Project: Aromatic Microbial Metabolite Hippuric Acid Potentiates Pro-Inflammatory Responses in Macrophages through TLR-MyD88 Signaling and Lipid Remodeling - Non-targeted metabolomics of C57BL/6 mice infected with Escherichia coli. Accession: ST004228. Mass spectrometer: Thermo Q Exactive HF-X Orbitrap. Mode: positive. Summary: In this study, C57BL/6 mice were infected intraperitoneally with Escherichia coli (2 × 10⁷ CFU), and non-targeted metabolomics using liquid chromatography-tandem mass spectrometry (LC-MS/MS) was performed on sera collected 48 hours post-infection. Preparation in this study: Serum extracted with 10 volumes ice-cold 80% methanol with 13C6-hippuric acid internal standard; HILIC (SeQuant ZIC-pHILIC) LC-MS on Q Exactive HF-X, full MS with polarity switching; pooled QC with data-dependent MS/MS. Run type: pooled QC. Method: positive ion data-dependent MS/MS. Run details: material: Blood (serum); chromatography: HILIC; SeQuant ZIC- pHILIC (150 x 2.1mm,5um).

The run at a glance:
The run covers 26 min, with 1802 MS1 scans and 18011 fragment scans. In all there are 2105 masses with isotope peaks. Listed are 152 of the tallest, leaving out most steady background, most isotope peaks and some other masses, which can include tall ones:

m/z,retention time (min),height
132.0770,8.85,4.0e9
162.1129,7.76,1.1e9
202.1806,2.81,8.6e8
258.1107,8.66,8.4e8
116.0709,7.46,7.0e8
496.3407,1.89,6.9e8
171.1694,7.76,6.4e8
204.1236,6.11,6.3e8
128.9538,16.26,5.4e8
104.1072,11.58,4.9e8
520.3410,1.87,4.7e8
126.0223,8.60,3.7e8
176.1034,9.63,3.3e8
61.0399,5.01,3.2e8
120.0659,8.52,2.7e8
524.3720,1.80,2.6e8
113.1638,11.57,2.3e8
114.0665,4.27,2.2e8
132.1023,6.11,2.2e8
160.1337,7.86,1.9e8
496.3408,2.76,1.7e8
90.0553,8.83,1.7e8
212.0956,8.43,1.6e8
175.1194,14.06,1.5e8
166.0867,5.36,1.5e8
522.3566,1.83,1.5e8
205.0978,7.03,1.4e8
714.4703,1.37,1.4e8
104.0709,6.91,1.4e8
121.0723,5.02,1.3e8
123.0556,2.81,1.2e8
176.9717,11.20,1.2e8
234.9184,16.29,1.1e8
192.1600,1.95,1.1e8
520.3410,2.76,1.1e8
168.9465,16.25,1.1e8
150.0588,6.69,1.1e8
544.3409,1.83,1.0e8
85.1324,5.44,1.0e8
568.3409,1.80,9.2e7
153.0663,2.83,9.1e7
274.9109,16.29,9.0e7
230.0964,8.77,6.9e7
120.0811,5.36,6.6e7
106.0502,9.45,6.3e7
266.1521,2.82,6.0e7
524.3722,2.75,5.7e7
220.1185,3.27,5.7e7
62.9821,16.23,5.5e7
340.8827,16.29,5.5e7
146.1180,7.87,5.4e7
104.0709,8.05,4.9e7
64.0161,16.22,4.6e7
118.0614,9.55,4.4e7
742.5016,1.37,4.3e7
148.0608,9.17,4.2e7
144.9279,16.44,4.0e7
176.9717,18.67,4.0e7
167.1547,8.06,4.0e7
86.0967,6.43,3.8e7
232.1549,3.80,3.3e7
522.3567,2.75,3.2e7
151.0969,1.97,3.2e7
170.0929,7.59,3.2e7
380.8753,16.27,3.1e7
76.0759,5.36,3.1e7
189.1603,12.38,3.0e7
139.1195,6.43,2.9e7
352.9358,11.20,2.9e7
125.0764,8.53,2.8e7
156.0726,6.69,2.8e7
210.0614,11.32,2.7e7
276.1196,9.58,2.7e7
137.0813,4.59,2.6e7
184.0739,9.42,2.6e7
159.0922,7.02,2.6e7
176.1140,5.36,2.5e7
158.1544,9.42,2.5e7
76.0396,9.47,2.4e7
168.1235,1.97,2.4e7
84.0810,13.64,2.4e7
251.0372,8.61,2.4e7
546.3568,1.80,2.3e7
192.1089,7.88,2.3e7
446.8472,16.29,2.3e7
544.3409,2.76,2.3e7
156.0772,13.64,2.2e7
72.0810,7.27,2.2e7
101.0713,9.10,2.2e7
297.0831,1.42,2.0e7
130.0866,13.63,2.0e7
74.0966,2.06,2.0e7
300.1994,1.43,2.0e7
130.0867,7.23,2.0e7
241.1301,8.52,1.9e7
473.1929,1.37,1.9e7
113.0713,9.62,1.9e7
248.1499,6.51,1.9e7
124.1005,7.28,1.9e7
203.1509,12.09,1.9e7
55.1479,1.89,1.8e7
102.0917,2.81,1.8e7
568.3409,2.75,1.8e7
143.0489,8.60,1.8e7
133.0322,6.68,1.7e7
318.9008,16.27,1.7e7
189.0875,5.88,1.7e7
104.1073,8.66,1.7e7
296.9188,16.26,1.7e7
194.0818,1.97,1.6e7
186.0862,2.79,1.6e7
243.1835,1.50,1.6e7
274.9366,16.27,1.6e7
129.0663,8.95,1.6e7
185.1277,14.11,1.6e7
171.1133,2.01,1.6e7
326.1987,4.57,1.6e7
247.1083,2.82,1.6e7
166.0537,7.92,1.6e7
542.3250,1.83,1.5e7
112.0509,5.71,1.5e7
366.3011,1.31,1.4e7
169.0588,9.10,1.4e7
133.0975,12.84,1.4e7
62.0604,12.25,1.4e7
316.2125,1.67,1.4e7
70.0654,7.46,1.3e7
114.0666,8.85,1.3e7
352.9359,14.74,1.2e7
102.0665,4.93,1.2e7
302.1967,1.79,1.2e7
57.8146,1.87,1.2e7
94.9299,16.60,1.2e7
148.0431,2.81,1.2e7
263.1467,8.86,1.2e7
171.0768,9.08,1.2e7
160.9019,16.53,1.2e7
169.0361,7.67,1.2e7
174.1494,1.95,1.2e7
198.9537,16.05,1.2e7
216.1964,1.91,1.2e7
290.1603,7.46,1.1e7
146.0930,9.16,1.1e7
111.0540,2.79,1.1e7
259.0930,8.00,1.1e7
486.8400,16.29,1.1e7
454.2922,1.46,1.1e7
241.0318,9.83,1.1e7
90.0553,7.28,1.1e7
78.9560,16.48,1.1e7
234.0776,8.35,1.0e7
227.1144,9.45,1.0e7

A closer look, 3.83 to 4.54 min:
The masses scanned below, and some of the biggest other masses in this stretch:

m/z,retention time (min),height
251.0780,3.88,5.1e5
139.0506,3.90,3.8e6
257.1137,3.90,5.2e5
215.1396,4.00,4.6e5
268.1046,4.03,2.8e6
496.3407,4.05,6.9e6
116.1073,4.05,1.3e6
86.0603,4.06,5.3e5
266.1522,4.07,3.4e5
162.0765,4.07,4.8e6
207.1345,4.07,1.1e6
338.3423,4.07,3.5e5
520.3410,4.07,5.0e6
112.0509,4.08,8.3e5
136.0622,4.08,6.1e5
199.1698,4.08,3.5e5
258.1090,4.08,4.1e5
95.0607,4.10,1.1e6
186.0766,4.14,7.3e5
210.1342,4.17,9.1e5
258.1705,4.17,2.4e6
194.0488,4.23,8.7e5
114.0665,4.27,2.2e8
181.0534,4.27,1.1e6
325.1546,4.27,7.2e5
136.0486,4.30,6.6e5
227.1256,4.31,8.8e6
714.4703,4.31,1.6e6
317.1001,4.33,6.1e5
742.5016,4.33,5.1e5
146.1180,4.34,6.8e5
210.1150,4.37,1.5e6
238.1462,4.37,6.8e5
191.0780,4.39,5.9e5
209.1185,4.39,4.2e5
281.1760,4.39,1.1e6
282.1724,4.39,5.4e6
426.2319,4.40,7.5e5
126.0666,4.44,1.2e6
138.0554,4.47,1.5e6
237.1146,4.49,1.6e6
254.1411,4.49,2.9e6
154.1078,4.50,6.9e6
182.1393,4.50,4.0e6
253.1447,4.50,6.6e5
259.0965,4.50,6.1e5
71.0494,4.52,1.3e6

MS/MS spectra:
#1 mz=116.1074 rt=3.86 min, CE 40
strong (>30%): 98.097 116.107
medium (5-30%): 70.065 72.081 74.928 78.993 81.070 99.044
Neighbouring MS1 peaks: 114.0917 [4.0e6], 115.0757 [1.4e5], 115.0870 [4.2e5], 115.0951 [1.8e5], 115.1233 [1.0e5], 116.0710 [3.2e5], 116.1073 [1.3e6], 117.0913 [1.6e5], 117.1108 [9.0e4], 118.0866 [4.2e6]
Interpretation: Composition C6H14NO+; not identified further. (p = 1.00).
Peaks: 70.065: C4H8N+; 72.081: C4H10N+; 81.070: C6H9+; 98.097: C6H12N+; 116.107: C6H14NO+ precursor

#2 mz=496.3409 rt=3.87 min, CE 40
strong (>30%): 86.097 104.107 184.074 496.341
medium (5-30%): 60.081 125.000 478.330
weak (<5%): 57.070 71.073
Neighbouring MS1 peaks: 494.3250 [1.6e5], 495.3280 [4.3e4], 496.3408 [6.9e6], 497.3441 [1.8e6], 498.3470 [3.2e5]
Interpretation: Level 3: LPC 16:0 | C24H50NO7P | [M+H]+. The spectrum gives chain length, not branching or attachment site.
Peaks: 60.081: C3H10N+; 86.097: C5H12N+; 104.107: C5H14NO+; 125.000: C2H6O4P+; 184.074: C5H15NO4P+; 478.330: C24H49NO6P+; 496.341: C24H51NO7P+ precursor

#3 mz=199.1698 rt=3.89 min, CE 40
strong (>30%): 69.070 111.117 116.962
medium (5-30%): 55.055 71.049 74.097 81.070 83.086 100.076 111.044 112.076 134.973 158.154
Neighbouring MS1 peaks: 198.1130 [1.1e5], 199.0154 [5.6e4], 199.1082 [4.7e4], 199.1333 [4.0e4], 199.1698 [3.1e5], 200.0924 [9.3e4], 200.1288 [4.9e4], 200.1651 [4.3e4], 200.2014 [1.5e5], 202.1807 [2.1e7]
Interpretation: Composition C12H23O2+; not identified further. (p = 1.00).
Peaks: 55.055: C4H7+; 69.070: C5H9+; 71.049: C4H7O+; 81.070: C6H9+; 83.086: C6H11+; 111.117: C8H15+

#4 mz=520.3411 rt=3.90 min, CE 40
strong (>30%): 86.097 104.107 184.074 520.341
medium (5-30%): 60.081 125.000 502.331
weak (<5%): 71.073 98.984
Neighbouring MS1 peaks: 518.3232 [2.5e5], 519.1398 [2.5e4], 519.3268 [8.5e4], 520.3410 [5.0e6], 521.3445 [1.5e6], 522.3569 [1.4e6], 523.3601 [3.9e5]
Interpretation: LPC 18:2, C26H50NO7P, [M+H]+; lysophosphatidylcholine by its class-specific fragments.
Peaks: 60.081: C3H10N+; 86.097: C5H12N+; 104.107: C5H14NO+; 125.000: C2H6O4P+; 184.074: C5H15NO4P+; 502.331: C26H49NO6P+; 520.341: C26H51NO7P+ precursor

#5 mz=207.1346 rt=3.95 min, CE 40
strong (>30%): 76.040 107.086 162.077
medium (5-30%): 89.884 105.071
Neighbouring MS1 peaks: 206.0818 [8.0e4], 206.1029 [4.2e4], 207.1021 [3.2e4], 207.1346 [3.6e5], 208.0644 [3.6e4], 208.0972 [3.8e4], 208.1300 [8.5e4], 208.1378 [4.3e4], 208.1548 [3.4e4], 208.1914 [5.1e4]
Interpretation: Composition C8H19N2O4+; not identified further. (p = 0.96). Likely class: Carboxylic acids and derivatives.
Peaks: 76.040: C2H6NO2+; 162.077: C6H12NO4+

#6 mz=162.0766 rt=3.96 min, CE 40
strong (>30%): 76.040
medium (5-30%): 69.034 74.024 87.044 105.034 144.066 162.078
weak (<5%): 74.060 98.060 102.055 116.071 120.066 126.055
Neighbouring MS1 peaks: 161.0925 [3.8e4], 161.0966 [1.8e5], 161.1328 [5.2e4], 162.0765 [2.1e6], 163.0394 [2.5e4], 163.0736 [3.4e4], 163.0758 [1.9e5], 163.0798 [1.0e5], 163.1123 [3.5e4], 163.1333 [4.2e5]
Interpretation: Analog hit: 3-hydroxybutyroyl alanine | CC(O)CC(=O)NC(C)C(=O)O | [M+H]+ | delta -14.0157 | -CH2. Likely C6H11NO4, observed as [M+H]+. Likely change: one CH2 fewer (demethylated form or lower homolog).
Peaks: 69.034: C4H5O+; 74.024: C2H4NO2+; 76.040: C2H6NO2+; 87.044: C4H7O2+; 98.060: C5H8NO+; 102.055: C4H8NO2+; 116.071: C5H10NO2+; 126.055: C6H8NO2+; 144.066: C6H10NO3+; 162.078: C6H12NO4+ precursor

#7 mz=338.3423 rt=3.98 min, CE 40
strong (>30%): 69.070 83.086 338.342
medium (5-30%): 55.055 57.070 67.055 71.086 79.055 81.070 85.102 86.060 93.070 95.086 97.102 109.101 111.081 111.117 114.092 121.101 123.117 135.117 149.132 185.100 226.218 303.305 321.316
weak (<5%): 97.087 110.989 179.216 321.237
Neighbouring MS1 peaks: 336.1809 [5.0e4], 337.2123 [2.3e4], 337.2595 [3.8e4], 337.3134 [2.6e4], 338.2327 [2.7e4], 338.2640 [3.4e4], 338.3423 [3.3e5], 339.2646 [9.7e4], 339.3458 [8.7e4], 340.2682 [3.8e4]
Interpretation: C22H43NO, [M+H]+: FA 22:1 amide or an isomer (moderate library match). Belongs to fatty acid amide.
Peaks: 55.055: C4H7+; 57.070: C4H9+; 67.055: C5H7+; 69.070: C5H9+; 71.086: C5H11+; 79.055: C6H7+; 81.070: C6H9+; 83.086: C6H11+; 85.102: C6H13+; 86.060: C4H8NO+; 93.070: C7H9+; 95.086: C7H11+; 97.102: C7H13+; 109.101: C8H13+; 111.081: C7H11O+; 111.117: C8H15+; 114.092: C6H12NO+; 121.101: C9H13+; 123.117: C9H15+; 135.117: C10H15+; 149.132: C11H17+; 226.218: C14H28NO+; 303.305: C22H39+; 321.316: C22H41O+; 338.342: C22H44NO+ precursor

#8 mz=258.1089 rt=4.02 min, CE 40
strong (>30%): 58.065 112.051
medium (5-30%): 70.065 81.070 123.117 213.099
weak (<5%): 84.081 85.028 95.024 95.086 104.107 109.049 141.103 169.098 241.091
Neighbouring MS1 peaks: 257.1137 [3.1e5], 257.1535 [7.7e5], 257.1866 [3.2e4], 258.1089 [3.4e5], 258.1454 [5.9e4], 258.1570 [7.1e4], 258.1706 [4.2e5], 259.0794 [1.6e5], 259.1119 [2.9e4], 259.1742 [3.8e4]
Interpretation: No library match. Ranked ion formulas (unconfirmed): C10H16N3O5+ 0.91. The first would be C10H15N3O5 as [M+H]+. Assuming C10H16N3O5+: assigned ions: 141.103 C7H13N2O+, 123.117 C9H15+, 112.051 C4H6N3O+, 81.070 C6H9+, 70.065 C4H8N+, 58.065 C3H8N+. Losses from the precursor: C6H10O4 to 112.051. The spectrum may be mixed.

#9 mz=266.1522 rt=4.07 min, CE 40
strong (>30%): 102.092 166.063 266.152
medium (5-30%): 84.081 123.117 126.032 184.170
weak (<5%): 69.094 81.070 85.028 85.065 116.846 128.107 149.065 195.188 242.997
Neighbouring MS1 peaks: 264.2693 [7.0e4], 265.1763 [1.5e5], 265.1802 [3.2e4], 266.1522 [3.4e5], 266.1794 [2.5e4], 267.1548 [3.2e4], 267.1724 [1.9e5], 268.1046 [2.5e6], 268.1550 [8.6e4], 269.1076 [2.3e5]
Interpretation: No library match. Ranked ion formulas (unconfirmed): C12H25ClNO3+ 0.21; C11H25NO4P+ 0.16. Fragments with one fitting formula: 128.107 C7H14NO+, 123.117 C9H15+, 102.092 C5H12NO+, 85.065 C5H9O+, 84.081 C5H10N+, 81.070 C6H9+.

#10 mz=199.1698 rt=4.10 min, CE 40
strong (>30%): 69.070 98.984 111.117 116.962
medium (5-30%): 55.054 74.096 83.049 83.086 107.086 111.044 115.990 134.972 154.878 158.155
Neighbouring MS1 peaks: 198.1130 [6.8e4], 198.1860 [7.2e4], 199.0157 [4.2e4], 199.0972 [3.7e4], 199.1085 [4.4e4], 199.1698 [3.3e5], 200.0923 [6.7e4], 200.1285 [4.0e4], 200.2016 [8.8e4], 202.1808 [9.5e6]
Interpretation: Best ion formula, uncertain: C12H23O2+. This spectrum alone may not be enough to confirm it. (p = 0.84).
Peaks: 55.054: C4H7+; 69.070: C5H9+; 83.049: C5H7O+; 83.086: C6H11+; 107.086: C8H11+; 111.117: C8H15+

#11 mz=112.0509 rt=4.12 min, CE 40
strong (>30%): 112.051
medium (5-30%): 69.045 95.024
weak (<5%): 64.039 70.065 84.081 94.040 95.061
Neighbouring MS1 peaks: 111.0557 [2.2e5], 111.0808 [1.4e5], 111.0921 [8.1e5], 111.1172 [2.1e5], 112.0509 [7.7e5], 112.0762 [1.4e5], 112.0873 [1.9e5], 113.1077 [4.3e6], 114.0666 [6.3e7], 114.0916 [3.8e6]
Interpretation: Tentatively Cytosine, N=c1ccnc(O)[nH]1 or a related isomer (C4H5N3O, [M+H]+). (p = 0.54). Likely class: Diazines.
Chance of each structure for C4H5N3O [M+H]+: Cytosine, N=c1ccnc(O)[nH]1 (38%); not listed (62%)
Peaks: 69.045: C3H5N2+; 94.040: C4H4N3+; 95.024: C4H3N2O+; 112.051: C4H6N3O+ precursor

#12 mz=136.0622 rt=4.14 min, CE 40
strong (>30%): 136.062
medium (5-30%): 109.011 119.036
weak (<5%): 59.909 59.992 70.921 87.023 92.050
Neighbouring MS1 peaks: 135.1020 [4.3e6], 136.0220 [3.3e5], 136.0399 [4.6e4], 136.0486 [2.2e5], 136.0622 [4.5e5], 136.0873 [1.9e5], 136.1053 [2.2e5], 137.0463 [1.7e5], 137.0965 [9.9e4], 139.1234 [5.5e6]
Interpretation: Composition C5H6N5+; not identified further. The spectrum may be mixed.

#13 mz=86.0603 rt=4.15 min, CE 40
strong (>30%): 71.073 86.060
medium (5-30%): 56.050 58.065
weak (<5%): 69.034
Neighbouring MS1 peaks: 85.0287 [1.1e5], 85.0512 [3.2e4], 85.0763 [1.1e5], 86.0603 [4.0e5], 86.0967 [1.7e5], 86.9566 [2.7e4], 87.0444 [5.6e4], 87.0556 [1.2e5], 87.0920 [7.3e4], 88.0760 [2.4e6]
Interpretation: Likely formula C4H7NO ([M+H]+, ion C4H8NO+).

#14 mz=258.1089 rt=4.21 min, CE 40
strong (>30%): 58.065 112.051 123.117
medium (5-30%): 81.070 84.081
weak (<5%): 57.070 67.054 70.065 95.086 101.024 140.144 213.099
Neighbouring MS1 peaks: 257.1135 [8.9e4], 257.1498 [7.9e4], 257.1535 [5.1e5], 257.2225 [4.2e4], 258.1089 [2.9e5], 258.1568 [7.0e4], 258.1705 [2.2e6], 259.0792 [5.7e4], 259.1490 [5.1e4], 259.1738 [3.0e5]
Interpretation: Best ion formula, uncertain: C10H16N3O5+. This spectrum alone may not be enough to confirm it. (p = 0.60) The spectrum may be mixed.
Peaks: 58.065: C3H8N+; 81.070: C6H9+; 84.081: C5H10N+; 112.051: C4H6N3O+; 123.117: C9H15+

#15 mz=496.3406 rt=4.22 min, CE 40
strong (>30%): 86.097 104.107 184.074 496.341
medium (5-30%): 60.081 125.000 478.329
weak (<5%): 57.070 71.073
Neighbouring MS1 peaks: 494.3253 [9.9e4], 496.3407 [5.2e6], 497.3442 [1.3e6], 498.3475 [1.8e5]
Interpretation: [M+H]+ of LPC 16:0, C24H50NO7P (rule-based lipid annotation).
Peaks: 60.081: C3H10N+; 86.097: C5H12N+; 104.107: C5H14NO+; 125.000: C2H6O4P+; 184.074: C5H15NO4P+; 478.329: C24H49NO6P+; 496.341: C24H51NO7P+ precursor

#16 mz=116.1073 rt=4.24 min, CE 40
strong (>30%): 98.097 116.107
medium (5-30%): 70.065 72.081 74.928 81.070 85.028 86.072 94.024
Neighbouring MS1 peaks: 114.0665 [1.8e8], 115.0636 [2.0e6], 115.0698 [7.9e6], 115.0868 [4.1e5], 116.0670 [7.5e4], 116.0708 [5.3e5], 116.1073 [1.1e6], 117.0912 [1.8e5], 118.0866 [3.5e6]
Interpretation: Composition C6H14NO+; not identified further. (p = 1.00).
Peaks: 70.065: C4H8N+; 72.081: C4H10N+; 81.070: C6H9+; 98.097: C6H12N+; 116.107: C6H14NO+ precursor

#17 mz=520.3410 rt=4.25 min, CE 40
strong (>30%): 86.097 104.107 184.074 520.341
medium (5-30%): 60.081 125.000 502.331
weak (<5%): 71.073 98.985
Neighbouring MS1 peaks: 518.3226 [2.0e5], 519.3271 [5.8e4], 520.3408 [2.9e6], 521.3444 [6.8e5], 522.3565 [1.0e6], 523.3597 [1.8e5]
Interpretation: LPC 18:2, C26H50NO7P, [M+H]+; lysophosphatidylcholine by its class-specific fragments. The chain is known only by its carbons and double bonds.
Peaks: 60.081: C3H10N+; 86.097: C5H12N+; 104.107: C5H14NO+; 125.000: C2H6O4P+; 184.074: C5H15NO4P+; 502.331: C26H49NO6P+; 520.341: C26H51NO7P+ precursor

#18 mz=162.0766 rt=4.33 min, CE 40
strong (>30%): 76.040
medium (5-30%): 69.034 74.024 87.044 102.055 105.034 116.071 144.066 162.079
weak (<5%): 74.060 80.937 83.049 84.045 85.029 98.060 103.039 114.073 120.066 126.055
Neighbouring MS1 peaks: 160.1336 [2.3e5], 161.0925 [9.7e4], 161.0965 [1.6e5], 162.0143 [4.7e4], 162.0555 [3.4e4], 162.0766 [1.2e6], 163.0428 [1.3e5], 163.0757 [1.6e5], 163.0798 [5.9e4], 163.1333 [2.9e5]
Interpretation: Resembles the [M+H]+ spectrum of 3-hydroxybutyroyl alanine (CC(O)CC(=O)NC(C)C(=O)O, m/z 176.0917); the precursor differs by -CH2. Formula C6H11NO4, [M+H]+. Most simply one CH2 fewer (demethylated form or lower homolog), position undetermined. The formula is firmer than the structure.
Peaks: 69.034: C4H5O+; 74.024: C2H4NO2+; 76.040: C2H6NO2+; 84.045: C4H6NO+; 87.044: C4H7O2+; 98.060: C5H8NO+; 102.055: C4H8NO2+; 116.071: C5H10NO2+; 126.055: C6H8NO2+; 144.066: C6H10NO3+

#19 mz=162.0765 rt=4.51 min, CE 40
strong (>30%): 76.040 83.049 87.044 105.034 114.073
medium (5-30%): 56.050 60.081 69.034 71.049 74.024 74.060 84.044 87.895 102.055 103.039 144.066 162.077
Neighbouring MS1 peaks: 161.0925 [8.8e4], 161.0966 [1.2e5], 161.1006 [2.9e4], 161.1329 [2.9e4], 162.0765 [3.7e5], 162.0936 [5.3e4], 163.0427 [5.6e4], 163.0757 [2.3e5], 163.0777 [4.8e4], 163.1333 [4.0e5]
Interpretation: Likely formula C6H11NO4 ([M+H]+, ion C6H12NO4+). (p = 0.93). Likely class: Carboxylic acids and derivatives.
Chance of each structure for C6H11NO4 [M+H]+: 3-hydroxybutyroyl glycine, CC(O)CC(=O)NCC(=O)O (14%); not listed (86%)
Peaks: 56.050: C3H6N+; 60.081: C3H10N+; 69.034: C4H5O+; 71.049: C4H7O+; 74.024: C2H4NO2+; 74.060: C3H8NO+; 76.040: C2H6NO2+; 83.049: C5H7O+; 84.044: C4H6NO+; 87.044: C4H7O2+; 102.055: C4H8NO2+; 103.039: C4H7O3+; 144.066: C6H10NO3+; 162.077: C6H12NO4+ precursor

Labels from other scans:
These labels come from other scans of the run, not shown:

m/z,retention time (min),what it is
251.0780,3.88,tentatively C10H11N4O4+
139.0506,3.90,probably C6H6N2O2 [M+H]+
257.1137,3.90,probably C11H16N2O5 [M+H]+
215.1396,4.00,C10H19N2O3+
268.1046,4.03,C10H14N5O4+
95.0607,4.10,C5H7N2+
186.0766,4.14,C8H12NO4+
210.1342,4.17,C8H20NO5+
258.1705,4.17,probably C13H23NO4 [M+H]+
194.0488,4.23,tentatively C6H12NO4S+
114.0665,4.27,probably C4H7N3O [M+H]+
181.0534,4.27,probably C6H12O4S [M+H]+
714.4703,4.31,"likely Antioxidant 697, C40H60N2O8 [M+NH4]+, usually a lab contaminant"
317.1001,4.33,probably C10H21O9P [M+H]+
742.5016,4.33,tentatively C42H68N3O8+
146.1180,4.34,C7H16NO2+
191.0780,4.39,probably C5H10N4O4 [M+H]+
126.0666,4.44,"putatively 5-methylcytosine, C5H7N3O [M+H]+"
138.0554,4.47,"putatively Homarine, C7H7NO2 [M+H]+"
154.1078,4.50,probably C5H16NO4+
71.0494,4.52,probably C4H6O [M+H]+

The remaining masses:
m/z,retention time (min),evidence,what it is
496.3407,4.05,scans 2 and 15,"LPC 16:0, C24H50NO7P [M+H]+"
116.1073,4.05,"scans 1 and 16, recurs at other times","C6H14NO+ (perhaps background, or a peak's tail)"
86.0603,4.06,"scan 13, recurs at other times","probably C4H7NO [M+H]+ (perhaps background, or a peak's tail)"
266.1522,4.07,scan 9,unknown
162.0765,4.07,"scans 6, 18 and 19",probably C6H11NO4 [M+H]+
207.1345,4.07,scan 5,C8H19N2O4+
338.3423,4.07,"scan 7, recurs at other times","tentatively FA 22:1 amide or an isomer, C22H43NO [M+H]+, usually a lab contaminant (perhaps background, or a peak's tail)"
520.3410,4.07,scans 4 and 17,"LPC 18:2, C26H50NO7P [M+H]+"
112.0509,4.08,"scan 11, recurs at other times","tentatively Cytosine or an isomer, C4H5N3O [M+H]+ (perhaps background, or a peak's tail)"
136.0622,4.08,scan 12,probably C5H6N5+ (the spectrum may be mixed)
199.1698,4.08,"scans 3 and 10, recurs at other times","C12H23O2+ (perhaps background, or a peak's tail)"
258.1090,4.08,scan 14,tentatively C10H16N3O5+ (the spectrum may be mixed)
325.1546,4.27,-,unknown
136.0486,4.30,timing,probably [M+Na]+ of the molecule that gives 114.0665 (C4H7N3O)
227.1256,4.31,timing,probably [2M+H]+ of the molecule that gives 114.0665 (C4H7N3O)
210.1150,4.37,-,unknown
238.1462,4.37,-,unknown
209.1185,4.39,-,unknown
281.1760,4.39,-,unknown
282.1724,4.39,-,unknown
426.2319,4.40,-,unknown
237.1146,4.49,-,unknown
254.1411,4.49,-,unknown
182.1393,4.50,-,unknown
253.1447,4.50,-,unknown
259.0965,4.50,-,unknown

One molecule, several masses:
- At 4.27 min, 3 masses probably come from one molecule, C4H7N3O: 114.0665 [M+H]+, 136.0486 [M+Na]+ and 227.1256 [2M+H]+.